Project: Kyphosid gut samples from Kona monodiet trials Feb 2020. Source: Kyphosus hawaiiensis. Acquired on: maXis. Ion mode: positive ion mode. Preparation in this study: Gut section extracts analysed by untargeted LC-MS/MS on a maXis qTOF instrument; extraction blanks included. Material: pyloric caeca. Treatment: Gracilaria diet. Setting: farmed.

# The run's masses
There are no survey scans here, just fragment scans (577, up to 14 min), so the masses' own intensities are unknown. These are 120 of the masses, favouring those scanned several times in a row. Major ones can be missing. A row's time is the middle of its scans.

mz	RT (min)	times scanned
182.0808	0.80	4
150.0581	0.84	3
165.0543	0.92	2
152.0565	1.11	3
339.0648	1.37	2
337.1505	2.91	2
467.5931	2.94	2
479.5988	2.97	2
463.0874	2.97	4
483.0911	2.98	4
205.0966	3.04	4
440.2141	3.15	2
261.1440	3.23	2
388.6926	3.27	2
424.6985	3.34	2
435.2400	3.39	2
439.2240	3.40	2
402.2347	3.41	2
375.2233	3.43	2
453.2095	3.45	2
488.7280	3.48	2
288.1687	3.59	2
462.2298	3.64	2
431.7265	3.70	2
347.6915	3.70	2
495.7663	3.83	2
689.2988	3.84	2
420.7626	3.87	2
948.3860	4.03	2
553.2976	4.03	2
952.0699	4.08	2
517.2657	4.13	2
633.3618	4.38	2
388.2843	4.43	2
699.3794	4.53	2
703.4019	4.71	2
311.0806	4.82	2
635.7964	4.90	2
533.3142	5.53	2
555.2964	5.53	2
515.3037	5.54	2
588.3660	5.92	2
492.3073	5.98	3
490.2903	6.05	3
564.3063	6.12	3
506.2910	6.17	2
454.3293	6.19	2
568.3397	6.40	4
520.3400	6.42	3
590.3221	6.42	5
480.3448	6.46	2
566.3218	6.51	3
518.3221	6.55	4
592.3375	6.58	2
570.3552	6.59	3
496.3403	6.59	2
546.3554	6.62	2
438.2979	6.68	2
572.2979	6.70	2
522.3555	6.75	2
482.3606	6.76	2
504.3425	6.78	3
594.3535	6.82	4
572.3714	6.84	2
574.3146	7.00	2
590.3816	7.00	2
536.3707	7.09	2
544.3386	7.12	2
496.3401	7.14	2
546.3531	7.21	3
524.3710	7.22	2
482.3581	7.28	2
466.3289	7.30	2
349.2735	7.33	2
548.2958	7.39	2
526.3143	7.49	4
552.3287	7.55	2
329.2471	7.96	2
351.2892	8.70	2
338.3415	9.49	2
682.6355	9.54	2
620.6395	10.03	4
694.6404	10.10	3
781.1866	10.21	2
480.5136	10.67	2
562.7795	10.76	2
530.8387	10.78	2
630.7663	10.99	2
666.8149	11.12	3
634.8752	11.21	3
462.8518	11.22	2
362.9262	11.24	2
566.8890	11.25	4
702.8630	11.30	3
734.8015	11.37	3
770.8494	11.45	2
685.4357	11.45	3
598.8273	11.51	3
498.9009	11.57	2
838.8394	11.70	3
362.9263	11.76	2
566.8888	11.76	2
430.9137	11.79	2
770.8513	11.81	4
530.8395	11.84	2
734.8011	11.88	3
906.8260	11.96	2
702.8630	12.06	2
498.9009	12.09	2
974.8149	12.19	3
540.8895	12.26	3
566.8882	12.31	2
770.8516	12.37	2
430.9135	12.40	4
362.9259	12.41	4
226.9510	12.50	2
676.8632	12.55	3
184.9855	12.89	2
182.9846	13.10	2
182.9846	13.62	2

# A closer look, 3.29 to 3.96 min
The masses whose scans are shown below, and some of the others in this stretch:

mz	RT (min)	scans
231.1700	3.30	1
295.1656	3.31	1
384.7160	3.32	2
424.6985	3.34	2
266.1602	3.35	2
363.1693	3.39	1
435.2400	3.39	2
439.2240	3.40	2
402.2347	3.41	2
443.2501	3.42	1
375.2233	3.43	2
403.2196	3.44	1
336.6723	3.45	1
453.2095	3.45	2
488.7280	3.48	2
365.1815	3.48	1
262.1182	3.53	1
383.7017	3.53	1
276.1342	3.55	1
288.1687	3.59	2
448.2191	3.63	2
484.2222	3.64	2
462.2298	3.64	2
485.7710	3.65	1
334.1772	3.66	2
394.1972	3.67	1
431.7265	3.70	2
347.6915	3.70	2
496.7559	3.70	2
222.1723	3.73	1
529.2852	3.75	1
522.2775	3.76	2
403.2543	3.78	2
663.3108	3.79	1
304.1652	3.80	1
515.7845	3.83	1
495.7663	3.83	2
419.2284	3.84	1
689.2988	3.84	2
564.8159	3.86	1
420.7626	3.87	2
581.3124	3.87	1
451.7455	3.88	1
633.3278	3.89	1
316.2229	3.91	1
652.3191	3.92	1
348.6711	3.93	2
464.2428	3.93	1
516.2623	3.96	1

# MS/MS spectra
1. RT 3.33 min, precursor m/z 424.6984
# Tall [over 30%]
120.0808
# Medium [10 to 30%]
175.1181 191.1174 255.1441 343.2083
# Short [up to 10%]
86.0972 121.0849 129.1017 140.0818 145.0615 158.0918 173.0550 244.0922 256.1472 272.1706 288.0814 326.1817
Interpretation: Fragments with one fitting formula: 140.0818 C6H10N3O+, 120.0808 C8H10N+. Often a marker: 120.0808 (phenylalanine immonium); isomers are possible.

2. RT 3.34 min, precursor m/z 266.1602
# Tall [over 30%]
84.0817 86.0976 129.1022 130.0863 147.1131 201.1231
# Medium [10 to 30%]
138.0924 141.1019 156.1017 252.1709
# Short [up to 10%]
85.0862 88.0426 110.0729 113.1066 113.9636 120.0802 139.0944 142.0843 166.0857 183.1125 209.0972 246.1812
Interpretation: Neutral losses: C6H12O6 to 86.0976. Fragments with one fitting formula: 147.1131 C6H15N2O2+, 130.0863 C6H12NO2+.

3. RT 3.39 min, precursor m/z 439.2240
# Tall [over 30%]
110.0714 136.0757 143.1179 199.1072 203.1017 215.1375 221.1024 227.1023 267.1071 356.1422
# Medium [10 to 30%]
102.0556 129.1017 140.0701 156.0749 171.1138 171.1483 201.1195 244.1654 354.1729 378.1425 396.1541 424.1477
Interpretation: Fragments with one fitting formula: 136.0757 C8H10NO+, 110.0714 C5H8N3+, 102.0556 C4H8NO2+. Often a marker: 136.0757 (tyrosine immonium), 110.0714 (histidine immonium); isomers are possible.

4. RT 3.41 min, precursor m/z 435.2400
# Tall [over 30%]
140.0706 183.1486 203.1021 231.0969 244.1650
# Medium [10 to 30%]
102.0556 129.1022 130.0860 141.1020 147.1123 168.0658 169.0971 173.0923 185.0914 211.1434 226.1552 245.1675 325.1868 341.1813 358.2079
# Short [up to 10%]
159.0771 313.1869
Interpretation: Probably not a sample metabolite as such: magnesium adduct ion, MgC15H38N3O8Na+. (p = 0.59)

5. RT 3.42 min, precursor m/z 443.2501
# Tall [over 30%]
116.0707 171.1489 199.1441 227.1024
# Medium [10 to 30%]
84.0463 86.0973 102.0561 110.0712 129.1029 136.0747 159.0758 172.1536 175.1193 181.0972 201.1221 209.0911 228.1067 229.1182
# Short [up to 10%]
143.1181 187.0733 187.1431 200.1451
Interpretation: Likely formula C20H34N4O7 ([M+H]+, ion C20H35N4O7+). (p = 0.90).
Possible structures for C20H34N4O7 [M+H]+ (probability):
  CC(C)C(N)C(=O)NC(C(=O)NC(CCC(=O)O)C(=O)N1CCCC1C(=O)O)C(C)C (in silico), p=0.13
  CCC(C)C(NC(=O)C(C)(C)N)C(=O)NC(CCC(=O)O)C(=O)N1CCCC1C(=O)O (in silico), p=0.03
  none of these, p=0.84
Peaks:
  m/z 229.1182 C10H17N2O4+
  m/z 227.1024 C10H15N2O4+
  m/z 199.1441 C10H19N2O2+
  m/z 181.0972 C9H13N2O2+
  m/z 175.1193 C6H15N4O2+
  m/z 171.1489 C9H19N2O+
  m/z 159.0758 C6H11N2O3+
  m/z 143.1181 C7H15N2O+
  m/z 136.0747 C6H8N4+•
  m/z 129.1029 C6H13N2O+
  m/z 116.0707 C5H10NO2+
  m/z 110.0712 C5H8N3+
  m/z 86.0973 C5H12N+

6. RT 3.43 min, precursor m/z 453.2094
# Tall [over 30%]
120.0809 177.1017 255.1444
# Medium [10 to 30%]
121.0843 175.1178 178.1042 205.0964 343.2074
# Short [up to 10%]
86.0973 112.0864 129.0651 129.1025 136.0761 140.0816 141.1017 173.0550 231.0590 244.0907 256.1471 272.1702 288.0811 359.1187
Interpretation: Fragments with one fitting formula: 140.0816 C6H10N3O+, 136.0761 C8H10NO+, 129.1025 C6H13N2O+, 120.0809 C8H10N+. Often a marker: 120.0809 (phenylalanine immonium); isomers are possible.

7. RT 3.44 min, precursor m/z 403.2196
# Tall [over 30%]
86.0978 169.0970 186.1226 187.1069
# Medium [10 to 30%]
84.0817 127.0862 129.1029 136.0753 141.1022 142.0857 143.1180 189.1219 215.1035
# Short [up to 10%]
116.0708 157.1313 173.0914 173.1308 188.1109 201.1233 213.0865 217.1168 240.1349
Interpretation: Fragments with one fitting formula: 143.1180 C7H15N2O+, 141.1022 C7H13N2O+, 129.1029 C6H13N2O+, 116.0708 C5H10NO2+.

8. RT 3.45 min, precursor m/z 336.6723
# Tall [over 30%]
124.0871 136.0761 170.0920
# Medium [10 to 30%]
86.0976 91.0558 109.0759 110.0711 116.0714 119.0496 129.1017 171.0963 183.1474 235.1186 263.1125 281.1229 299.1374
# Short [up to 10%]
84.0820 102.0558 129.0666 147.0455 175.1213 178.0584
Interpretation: Fragments with one fitting formula: 136.0761 C8H10NO+, 124.0871 C6H10N3+, 116.0714 C5H10NO2+, 110.0711 C5H8N3+, 109.0759 C6H9N2+, 102.0558 C4H8NO2+. Often a marker: 136.0761 (tyrosine immonium); isomers are possible.

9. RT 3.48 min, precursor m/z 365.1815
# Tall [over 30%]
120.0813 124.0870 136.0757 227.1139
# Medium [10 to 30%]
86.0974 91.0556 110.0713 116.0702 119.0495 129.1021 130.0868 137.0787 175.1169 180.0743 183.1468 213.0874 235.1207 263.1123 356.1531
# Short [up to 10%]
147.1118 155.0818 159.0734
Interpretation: Likely formula C17H24N4O5 ([M+H]+, ion C17H25N4O5+). This scan alone may not settle the call. (p = 0.79).
Possible structures for C17H24N4O5 [M+H]+ (probability):
  Ala-Gln-Phe, CC(N)C(=O)NC(CCC(N)=O)C(=O)NC(Cc1ccccc1)C(=O)O, p=0.35
  none of these, p=0.65
Peaks:
  m/z 235.1207 C13H17NO3+•
  m/z 227.1139 C9H15N4O3+
  m/z 213.0874 C9H13N2O4+
  m/z 155.0818 C7H11N2O2+
  m/z 136.0757 C8H10NO+
  m/z 130.0868 C6H12NO2+
  m/z 129.1021 C6H13N2O+
  m/z 124.0870 C6H10N3+
  m/z 120.0813 C8H10N+
  m/z 119.0495 C8H7O+
  m/z 116.0702 C5H10NO2+
  m/z 110.0713 C5H8N3+
  m/z 86.0974 C5H12N+

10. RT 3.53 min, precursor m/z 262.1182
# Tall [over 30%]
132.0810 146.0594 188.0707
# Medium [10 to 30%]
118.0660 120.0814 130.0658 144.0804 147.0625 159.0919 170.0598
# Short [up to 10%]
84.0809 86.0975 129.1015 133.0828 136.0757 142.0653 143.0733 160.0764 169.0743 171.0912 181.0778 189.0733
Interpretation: [M+H]+ of C13H15N3O3; probably Glycyl-tryptophan, NCC(=O)NC(Cc1c[nH]c2ccccc12)C(=O)O or a near isomer. (p = 0.71). Likely class: Carboxylic acids and derivatives.
Peaks:
  m/z 188.0707 C11H10NO2+ (C2H6N2O lost)
  m/z 171.0912 C11H11N2+ (C2H5NO3 lost)
  m/z 170.0598 C11H8NO+ (C2H8N2O2 lost)
  m/z 160.0764 C10H10NO+
  m/z 159.0919 C10H11N2+
  m/z 146.0594 C9H8NO+
  m/z 144.0804 C10H10N+
  m/z 142.0653 C10H8N+
  m/z 136.0757 C8H10NO+
  m/z 132.0810 C9H10N+
  m/z 130.0658 C9H8N+
  m/z 120.0814 C8H10N+
  m/z 118.0660 C8H8N+
  m/z 86.0975 C5H12N+
  m/z 84.0809 C5H10N+

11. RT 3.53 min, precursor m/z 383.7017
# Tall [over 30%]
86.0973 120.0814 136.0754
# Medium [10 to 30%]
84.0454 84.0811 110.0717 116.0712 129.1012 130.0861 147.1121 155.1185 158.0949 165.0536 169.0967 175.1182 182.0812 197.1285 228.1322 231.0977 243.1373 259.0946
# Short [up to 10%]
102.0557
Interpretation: Fragments with one fitting formula: 155.1185 C8H15N2O+, 120.0814 C8H10N+, 116.0712 C5H10NO2+, 102.0557 C4H8NO2+, 86.0973 C5H12N+, 84.0811 C5H10N+. Often a marker: 120.0814 (phenylalanine immonium), 86.0973 (leucine or isoleucine immonium), 84.0811 (lysine or pipecolate immonium); isomers are possible.

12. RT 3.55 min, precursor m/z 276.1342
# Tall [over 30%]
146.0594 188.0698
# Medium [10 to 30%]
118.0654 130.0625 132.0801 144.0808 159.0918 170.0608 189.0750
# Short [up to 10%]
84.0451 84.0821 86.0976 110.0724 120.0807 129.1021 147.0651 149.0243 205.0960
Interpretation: Tentative composition C14H18N3O3+. This spectrum alone may not be enough to confirm it. (p = 0.58).
Possible structures for C14H17N3O3 [M+H]+ (probability):
  Alanyl-tryptophan, CC(N)C(=O)NC(Cc1c[nH]c2ccccc12)C(=O)O, p=0.22
  none of these, p=0.78
Peaks:
  m/z 170.0608 C11H8NO+
  m/z 159.0918 C10H11N2+
  m/z 149.0243 C8H5O3+
  m/z 146.0594 C9H8NO+
  m/z 144.0808 C10H10N+
  m/z 132.0801 C9H10N+
  m/z 129.1021 C6H13N2O+
  m/z 120.0807 C8H10N+
  m/z 118.0654 C8H8N+
  m/z 84.0451 C4H6NO+

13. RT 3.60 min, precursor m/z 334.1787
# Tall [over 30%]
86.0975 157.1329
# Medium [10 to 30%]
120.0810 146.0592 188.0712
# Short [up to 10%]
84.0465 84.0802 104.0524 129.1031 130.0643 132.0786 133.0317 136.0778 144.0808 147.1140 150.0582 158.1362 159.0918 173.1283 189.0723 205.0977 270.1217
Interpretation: Likely formula C14H27N3O4S ([M+H]+, ion C14H28N3O4S+). This scan alone may not settle the call. (p = 0.88).
Peaks:
  m/z 205.0977 C11H13N2O2+
  m/z 173.1283 C8H17N2O2+
  m/z 159.0918 C10H11N2+
  m/z 157.1329 C8H17N2O+
  m/z 150.0582 C5H12NO2S+
  m/z 147.1140 C6H15N2O2+
  m/z 146.0592 C9H8NO+
  m/z 144.0808 C10H10N+
  m/z 133.0317 C5H9O2S+
  m/z 129.1031 C6H13N2O+
  m/z 120.0810 C8H10N+
  m/z 104.0524 C4H10NS+
  m/z 86.0975 C5H12N+
  m/z 84.0802 C5H10N+

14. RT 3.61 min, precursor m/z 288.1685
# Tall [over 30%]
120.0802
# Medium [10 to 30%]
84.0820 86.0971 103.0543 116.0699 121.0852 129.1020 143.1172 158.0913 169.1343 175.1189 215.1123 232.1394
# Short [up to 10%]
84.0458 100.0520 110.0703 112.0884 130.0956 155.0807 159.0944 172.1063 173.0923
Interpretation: Fragments with one fitting formula: 173.0923 C7H13N2O3+, 169.1343 C9H17N2O+, 120.0802 C8H10N+, 103.0543 C8H7+, 86.0971 C5H12N+. Often a marker: 120.0802 (phenylalanine immonium), 86.0971 (leucine or isoleucine immonium); isomers are possible.

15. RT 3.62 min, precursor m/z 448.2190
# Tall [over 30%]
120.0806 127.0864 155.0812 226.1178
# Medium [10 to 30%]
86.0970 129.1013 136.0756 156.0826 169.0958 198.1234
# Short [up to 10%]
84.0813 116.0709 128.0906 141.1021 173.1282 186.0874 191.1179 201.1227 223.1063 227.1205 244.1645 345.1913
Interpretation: Likely formula C21H29N5O6 ([M+H]+, ion C21H30N5O6+). (p = 0.83).
Possible structures for C21H29N5O6 [M+H]+ (probability):
  CC(NC(=O)C1CCCN1C(=O)CN)C(=O)NC(Cc1ccccc1)C(=O)NCC(=O)O (in silico), p=0.17
  none of these, p=0.83
Peaks:
  m/z 345.1913 C18H25N4O3+
  m/z 198.1234 C9H16N3O2+
  m/z 191.1179 C11H15N2O+
  m/z 186.0874 C7H12N3O3+
  m/z 173.1282 C8H17N2O2+
  m/z 169.0958 C6H11N5O+•
  m/z 155.0812 C7H11N2O2+
  m/z 141.1021 C7H13N2O+
  m/z 136.0756 C8H10NO+
  m/z 127.0864 C6H11N2O+
  m/z 120.0806 C8H10N+
  m/z 116.0709 C5H10NO2+
  m/z 86.0970 C5H12N+
  m/z 84.0813 C5H10N+

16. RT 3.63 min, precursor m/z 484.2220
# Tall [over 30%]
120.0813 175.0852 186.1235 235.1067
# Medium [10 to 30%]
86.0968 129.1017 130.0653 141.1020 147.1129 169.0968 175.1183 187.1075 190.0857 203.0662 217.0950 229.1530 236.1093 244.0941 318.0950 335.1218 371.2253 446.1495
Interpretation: Fragments with one fitting formula: 147.1129 C6H15N2O2+, 130.0653 C9H8N+, 120.0813 C8H10N+, 86.0968 C5H12N+. Often a marker: 130.0653 (indole methylene), 120.0813 (phenylalanine immonium); isomers are possible.

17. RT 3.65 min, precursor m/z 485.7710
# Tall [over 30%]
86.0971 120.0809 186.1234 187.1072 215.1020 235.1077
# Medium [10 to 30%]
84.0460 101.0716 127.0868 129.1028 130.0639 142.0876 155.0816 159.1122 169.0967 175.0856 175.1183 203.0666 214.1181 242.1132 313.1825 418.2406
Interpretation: Fragments with one fitting formula: 155.0816 C7H11N2O2+, 129.1028 C6H13N2O+, 127.0868 C6H11N2O+, 120.0809 C8H10N+, 101.0716 C4H9N2O+, 86.0971 C5H12N+. Often a marker: 120.0809 (phenylalanine immonium), 86.0971 (leucine or isoleucine immonium); isomers are possible.

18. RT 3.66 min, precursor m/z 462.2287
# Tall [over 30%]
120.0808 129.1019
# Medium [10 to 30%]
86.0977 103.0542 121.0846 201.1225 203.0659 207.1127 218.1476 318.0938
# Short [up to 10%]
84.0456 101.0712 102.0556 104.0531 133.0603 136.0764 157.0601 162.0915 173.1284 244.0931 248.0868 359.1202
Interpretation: Fragments with one fitting formula: 136.0764 C8H10NO+, 120.0808 C8H10N+, 103.0542 C8H7+, 102.0556 C4H8NO2+, 101.0712 C4H9N2O+. Often a marker: 120.0808 (phenylalanine immonium); isomers are possible.

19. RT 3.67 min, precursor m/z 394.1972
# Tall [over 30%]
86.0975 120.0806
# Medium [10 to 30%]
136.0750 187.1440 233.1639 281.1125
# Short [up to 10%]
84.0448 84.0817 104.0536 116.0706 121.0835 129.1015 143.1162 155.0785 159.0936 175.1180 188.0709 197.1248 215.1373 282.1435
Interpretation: [M+H]+ of C19H27N3O6; probably Glu-Val-Phe, CC(C)C(NC(=O)C(N)CCC(=O)O)C(=O)NC(Cc1ccccc1)C(=O)O or a near isomer. This scan alone may not settle the call. (p = 0.84).
Peaks:
  m/z 281.1125 C13H17N2O5+
  m/z 187.1440 C9H19N2O2+
  m/z 136.0750 C8H10NO+
  m/z 129.1015 C6H13N2O+
  m/z 120.0806 C8H10N+
  m/z 116.0706 C5H10NO2+
  m/z 86.0975 C5H12N+
  m/z 84.0448 C4H6NO+

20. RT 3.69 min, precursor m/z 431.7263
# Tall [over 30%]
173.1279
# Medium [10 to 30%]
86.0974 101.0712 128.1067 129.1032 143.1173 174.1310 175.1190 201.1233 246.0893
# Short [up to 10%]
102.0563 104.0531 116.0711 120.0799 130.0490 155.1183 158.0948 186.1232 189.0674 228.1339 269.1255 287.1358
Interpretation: Fragments with one fitting formula: 155.1183 C8H15N2O+, 129.1032 C6H13N2O+, 116.0711 C5H10NO2+, 101.0712 C4H9N2O+.

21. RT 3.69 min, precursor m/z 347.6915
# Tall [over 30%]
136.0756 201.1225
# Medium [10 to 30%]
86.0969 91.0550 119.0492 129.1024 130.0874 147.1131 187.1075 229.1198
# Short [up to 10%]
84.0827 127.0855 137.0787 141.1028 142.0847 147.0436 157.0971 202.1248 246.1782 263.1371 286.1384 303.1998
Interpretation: Fragments with one fitting formula: 147.1131 C6H15N2O2+, 129.1024 C6H13N2O+, 91.0550 C7H7+, 86.0969 C5H12N+. Often a marker: 91.0550 (benzyl or tropylium); isomers are possible.

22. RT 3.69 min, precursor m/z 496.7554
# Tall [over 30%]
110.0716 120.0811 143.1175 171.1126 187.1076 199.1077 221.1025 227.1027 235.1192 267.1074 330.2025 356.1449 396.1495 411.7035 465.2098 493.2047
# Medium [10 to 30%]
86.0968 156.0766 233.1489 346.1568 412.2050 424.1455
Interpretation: Fragments with one fitting formula: 156.0766 C6H10N3O2+, 120.0811 C8H10N+, 110.0716 C5H8N3+, 86.0968 C5H12N+. Often a marker: 120.0811 (phenylalanine immonium), 110.0716 (histidine immonium), 86.0968 (leucine or isoleucine immonium); isomers are possible.

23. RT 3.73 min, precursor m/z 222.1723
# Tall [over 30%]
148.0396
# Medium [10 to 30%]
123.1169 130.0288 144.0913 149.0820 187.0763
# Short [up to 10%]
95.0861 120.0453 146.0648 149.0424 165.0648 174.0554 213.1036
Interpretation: Unassigned.

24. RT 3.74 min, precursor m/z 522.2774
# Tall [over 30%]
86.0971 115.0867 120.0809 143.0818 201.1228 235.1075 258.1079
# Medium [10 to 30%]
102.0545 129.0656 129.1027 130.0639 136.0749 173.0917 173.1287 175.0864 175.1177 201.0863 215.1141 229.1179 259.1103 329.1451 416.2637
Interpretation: Fragments with one fitting formula: 173.1287 C8H17N2O2+, 173.0917 C7H13N2O3+, 143.0818 C6H11N2O2+, 129.1027 C6H13N2O+, 129.0656 C5H9N2O2+, 120.0809 C8H10N+, 115.0867 C5H11N2O+, 102.0545 C4H8NO2+, 86.0971 C5H12N+. Often a marker: 120.0809 (phenylalanine immonium), 86.0971 (leucine or isoleucine immonium); isomers are possible.

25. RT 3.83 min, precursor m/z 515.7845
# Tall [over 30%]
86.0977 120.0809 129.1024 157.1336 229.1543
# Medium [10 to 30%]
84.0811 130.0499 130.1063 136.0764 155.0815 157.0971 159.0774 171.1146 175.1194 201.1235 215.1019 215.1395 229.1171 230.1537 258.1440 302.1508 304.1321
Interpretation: Fragments with one fitting formula: 157.1336 C8H17N2O+, 155.0815 C7H11N2O2+, 136.0764 C8H10NO+, 130.0499 C5H8NO3+, 129.1024 C6H13N2O+, 120.0809 C8H10N+, 84.0811 C5H10N+. Often a marker: 136.0764 (tyrosine immonium), 120.0809 (phenylalanine immonium), 84.0811 (lysine or pipecolate immonium); isomers are possible.

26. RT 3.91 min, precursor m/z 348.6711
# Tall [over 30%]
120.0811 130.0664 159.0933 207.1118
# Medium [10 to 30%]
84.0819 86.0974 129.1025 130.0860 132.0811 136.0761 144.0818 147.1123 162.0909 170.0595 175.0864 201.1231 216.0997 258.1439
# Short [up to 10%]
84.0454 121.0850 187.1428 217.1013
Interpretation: Fragments with one fitting formula: 147.1123 C6H15N2O2+, 136.0761 C8H10NO+, 132.0811 C9H10N+, 129.1025 C6H13N2O+, 120.0811 C8H10N+. Often a marker: 136.0761 (tyrosine immonium), 120.0811 (phenylalanine immonium); isomers are possible.

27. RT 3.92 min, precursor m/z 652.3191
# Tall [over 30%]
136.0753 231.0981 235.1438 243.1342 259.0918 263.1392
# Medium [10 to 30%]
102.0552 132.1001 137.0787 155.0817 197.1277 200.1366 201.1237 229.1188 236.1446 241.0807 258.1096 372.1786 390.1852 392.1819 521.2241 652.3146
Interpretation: Likely formula C30H45N5O11 ([M+H]+, ion C30H46N5O11+). (p = 0.96).
Possible structures for C30H45N5O11 [M+H]+ (probability):
  CC(C)CC(NC(=O)C(CCC(=O)O)NC(=O)C(CCC(=O)O)NC(=O)C(NC(=O)C(N)Cc1ccc(O)cc1)C(C)C)C(=O)O (in silico), p=0.11
  CCC(C)C(NC(=O)C(CCC(=O)O)NC(=O)C(CCC(=O)O)NC(=O)C(NC(=O)C(N)Cc1ccc(O)cc1)C(C)C)C(=O)O (in silico), p=0.04
  none of these, p=0.85
Peaks:
  m/z 652.3146 C30H46N5O11+ (precursor)
  m/z 521.2241 C24H33N4O9+
  m/z 392.1819 C19H26N3O6+
  m/z 263.1392 C14H19N2O3+
  m/z 258.1096 C10H16N3O5+
  m/z 243.1342 C11H19N2O4+
  m/z 235.1438 C13H19N2O2+
  m/z 231.0981 C9H15N2O5+
  m/z 229.1188 C10H17N2O4+
  m/z 201.1237 C9H17N2O3+
  m/z 197.1277 C8H15N5O+•
  m/z 155.0817 C7H11N2O2+
  m/z 136.0753 C8H10NO+
  m/z 102.0552 C4H8NO2+

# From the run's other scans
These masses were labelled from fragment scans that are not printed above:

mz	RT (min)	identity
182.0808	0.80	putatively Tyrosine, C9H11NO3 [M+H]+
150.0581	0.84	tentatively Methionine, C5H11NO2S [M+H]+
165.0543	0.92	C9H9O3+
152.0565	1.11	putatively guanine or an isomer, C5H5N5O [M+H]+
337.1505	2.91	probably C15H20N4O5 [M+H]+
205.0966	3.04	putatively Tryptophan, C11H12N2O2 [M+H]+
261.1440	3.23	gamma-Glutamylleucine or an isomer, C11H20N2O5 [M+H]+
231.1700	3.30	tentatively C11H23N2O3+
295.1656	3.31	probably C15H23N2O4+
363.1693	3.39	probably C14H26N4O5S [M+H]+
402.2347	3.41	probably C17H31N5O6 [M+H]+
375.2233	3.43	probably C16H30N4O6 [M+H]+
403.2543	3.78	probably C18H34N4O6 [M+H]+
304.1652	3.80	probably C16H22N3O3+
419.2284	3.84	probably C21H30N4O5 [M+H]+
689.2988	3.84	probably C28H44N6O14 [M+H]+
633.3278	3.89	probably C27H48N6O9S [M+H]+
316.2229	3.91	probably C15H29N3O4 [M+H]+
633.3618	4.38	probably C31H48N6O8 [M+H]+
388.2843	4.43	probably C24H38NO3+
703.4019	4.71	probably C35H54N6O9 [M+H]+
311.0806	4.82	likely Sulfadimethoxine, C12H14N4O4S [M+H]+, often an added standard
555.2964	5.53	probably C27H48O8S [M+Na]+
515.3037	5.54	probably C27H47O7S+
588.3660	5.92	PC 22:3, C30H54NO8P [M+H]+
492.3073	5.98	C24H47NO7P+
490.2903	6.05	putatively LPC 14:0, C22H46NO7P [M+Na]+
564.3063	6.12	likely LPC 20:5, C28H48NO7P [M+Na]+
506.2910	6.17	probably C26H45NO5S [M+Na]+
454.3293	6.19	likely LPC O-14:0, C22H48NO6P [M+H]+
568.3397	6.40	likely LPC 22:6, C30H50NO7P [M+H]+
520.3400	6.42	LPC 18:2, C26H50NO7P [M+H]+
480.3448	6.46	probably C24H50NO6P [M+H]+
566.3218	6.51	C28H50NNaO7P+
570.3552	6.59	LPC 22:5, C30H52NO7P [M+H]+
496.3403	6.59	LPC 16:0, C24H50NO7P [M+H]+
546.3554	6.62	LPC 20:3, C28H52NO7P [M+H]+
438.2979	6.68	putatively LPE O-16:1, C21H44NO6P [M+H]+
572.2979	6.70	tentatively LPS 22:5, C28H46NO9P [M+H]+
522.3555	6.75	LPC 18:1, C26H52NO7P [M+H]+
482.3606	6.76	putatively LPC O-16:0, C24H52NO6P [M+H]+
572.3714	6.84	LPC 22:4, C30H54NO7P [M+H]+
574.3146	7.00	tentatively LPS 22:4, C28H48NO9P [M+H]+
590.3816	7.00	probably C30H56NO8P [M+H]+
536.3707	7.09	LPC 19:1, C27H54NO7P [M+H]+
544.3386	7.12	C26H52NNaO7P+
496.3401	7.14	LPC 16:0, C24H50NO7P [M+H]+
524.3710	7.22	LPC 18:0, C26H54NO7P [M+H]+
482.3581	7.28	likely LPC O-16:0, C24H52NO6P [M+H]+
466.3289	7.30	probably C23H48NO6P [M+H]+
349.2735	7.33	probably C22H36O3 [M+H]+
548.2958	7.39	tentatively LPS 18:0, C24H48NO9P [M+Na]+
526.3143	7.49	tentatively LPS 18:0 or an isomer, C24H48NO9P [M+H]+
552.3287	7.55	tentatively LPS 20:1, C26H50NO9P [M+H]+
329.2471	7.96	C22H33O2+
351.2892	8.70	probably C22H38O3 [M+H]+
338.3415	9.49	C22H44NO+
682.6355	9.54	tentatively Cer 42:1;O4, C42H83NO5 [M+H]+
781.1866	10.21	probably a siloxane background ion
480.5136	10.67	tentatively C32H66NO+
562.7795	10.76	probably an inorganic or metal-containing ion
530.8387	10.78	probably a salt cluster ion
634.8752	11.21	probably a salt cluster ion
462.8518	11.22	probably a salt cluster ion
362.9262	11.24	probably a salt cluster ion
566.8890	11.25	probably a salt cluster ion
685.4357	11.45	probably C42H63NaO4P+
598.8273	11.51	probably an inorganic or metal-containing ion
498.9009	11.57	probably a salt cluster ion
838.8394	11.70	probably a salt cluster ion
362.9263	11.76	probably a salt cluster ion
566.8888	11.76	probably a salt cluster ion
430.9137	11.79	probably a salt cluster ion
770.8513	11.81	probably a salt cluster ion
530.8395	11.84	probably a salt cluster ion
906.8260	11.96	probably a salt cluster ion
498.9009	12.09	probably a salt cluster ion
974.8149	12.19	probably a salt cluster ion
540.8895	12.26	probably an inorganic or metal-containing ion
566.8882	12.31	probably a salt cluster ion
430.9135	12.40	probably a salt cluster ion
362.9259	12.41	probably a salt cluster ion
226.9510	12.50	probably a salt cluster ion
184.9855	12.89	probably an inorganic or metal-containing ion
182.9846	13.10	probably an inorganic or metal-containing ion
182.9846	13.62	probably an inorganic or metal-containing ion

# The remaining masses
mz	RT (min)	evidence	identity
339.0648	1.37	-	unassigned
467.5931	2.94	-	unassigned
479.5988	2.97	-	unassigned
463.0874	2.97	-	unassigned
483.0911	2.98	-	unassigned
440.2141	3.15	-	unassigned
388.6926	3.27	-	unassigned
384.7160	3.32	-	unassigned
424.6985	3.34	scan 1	unassigned
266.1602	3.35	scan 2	unassigned
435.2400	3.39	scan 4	probably a magnesium adduct ion
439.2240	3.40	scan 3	unassigned
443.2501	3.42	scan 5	probably C20H34N4O7 [M+H]+
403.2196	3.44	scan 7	unassigned
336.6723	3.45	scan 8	unassigned
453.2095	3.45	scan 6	unassigned
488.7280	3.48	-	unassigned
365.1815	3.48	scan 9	probably C17H24N4O5 [M+H]+
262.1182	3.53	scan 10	likely Glycyl-tryptophan or an isomer, C13H15N3O3 [M+H]+
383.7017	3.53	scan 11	unassigned
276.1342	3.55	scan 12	tentatively C14H18N3O3+
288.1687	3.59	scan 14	unassigned
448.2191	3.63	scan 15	probably C21H29N5O6 [M+H]+
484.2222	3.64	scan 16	unassigned
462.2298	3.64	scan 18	unassigned
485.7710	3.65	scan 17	unassigned
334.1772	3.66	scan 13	probably C14H27N3O4S [M+H]+
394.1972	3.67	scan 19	likely Glu-Val-Phe or an isomer, C19H27N3O6 [M+H]+
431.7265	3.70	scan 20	unassigned
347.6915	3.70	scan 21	unassigned
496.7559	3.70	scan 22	unassigned
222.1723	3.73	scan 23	unassigned
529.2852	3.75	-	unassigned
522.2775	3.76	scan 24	unassigned
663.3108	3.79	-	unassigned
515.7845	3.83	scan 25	unassigned
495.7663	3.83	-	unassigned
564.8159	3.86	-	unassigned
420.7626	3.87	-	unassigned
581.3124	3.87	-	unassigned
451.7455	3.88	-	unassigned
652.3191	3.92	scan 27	probably C30H45N5O11 [M+H]+
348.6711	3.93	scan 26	unassigned
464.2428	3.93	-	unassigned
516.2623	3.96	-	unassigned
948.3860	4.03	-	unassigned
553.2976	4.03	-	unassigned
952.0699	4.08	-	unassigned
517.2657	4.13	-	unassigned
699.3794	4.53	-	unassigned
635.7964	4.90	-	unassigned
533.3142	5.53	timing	probably [M+H]+ of the molecule that gives 555.2964 (C27H48O8S)
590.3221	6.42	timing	probably [M+Na]+ of the molecule that gives 568.3397 (likely LPC 22:6)
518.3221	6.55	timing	probably [M+Na]+ of the molecule that gives 496.3403 (LPC 16:0)
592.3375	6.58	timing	probably [M+Na]+ of the molecule that gives 570.3552 (LPC 22:5)
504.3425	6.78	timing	probably [M+Na]+ of the molecule that gives 482.3606 (putatively LPC O-16:0)
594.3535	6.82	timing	probably [M+Na]+ of the molecule that gives 572.3714 (LPC 22:4)
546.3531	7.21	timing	probably [M+Na]+ of the molecule that gives 524.3710 (LPC 18:0)
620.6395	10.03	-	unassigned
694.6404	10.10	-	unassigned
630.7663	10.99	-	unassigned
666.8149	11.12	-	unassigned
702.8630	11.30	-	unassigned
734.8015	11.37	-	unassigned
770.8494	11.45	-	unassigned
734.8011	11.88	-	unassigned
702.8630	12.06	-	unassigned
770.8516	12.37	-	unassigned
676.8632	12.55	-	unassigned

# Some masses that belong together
- At 5.53 min, 2 masses probably come from one molecule, C27H48O8S: 555.2964 [M+Na]+ and 533.3142 [M+H]+.
- At 6.40 min, 2 masses probably come from one molecule, likely LPC 22:6 (C30H50NO7P): 568.3397 [M+H]+ and 590.3221 [M+Na]+.
- At 6.59 min, 2 masses probably come from one molecule, LPC 22:5 (C30H52NO7P): 570.3552 [M+H]+ and 592.3375 [M+Na]+.
- At 6.59 min, 2 masses probably come from one molecule, LPC 16:0 (C24H50NO7P): 496.3403 [M+H]+ and 518.3221 [M+Na]+.
- At 6.76 min, 2 masses probably come from one molecule, putatively LPC O-16:0 (C24H52NO6P): 482.3606 [M+H]+ and 504.3425 [M+Na]+.
- At 6.84 min, 2 masses probably come from one molecule, LPC 22:4 (C30H54NO7P): 572.3714 [M+H]+ and 594.3535 [M+Na]+.
- At 7.22 min, 2 masses probably come from one molecule, LPC 18:0 (C26H54NO7P): 524.3710 [M+H]+ and 546.3531 [M+Na]+.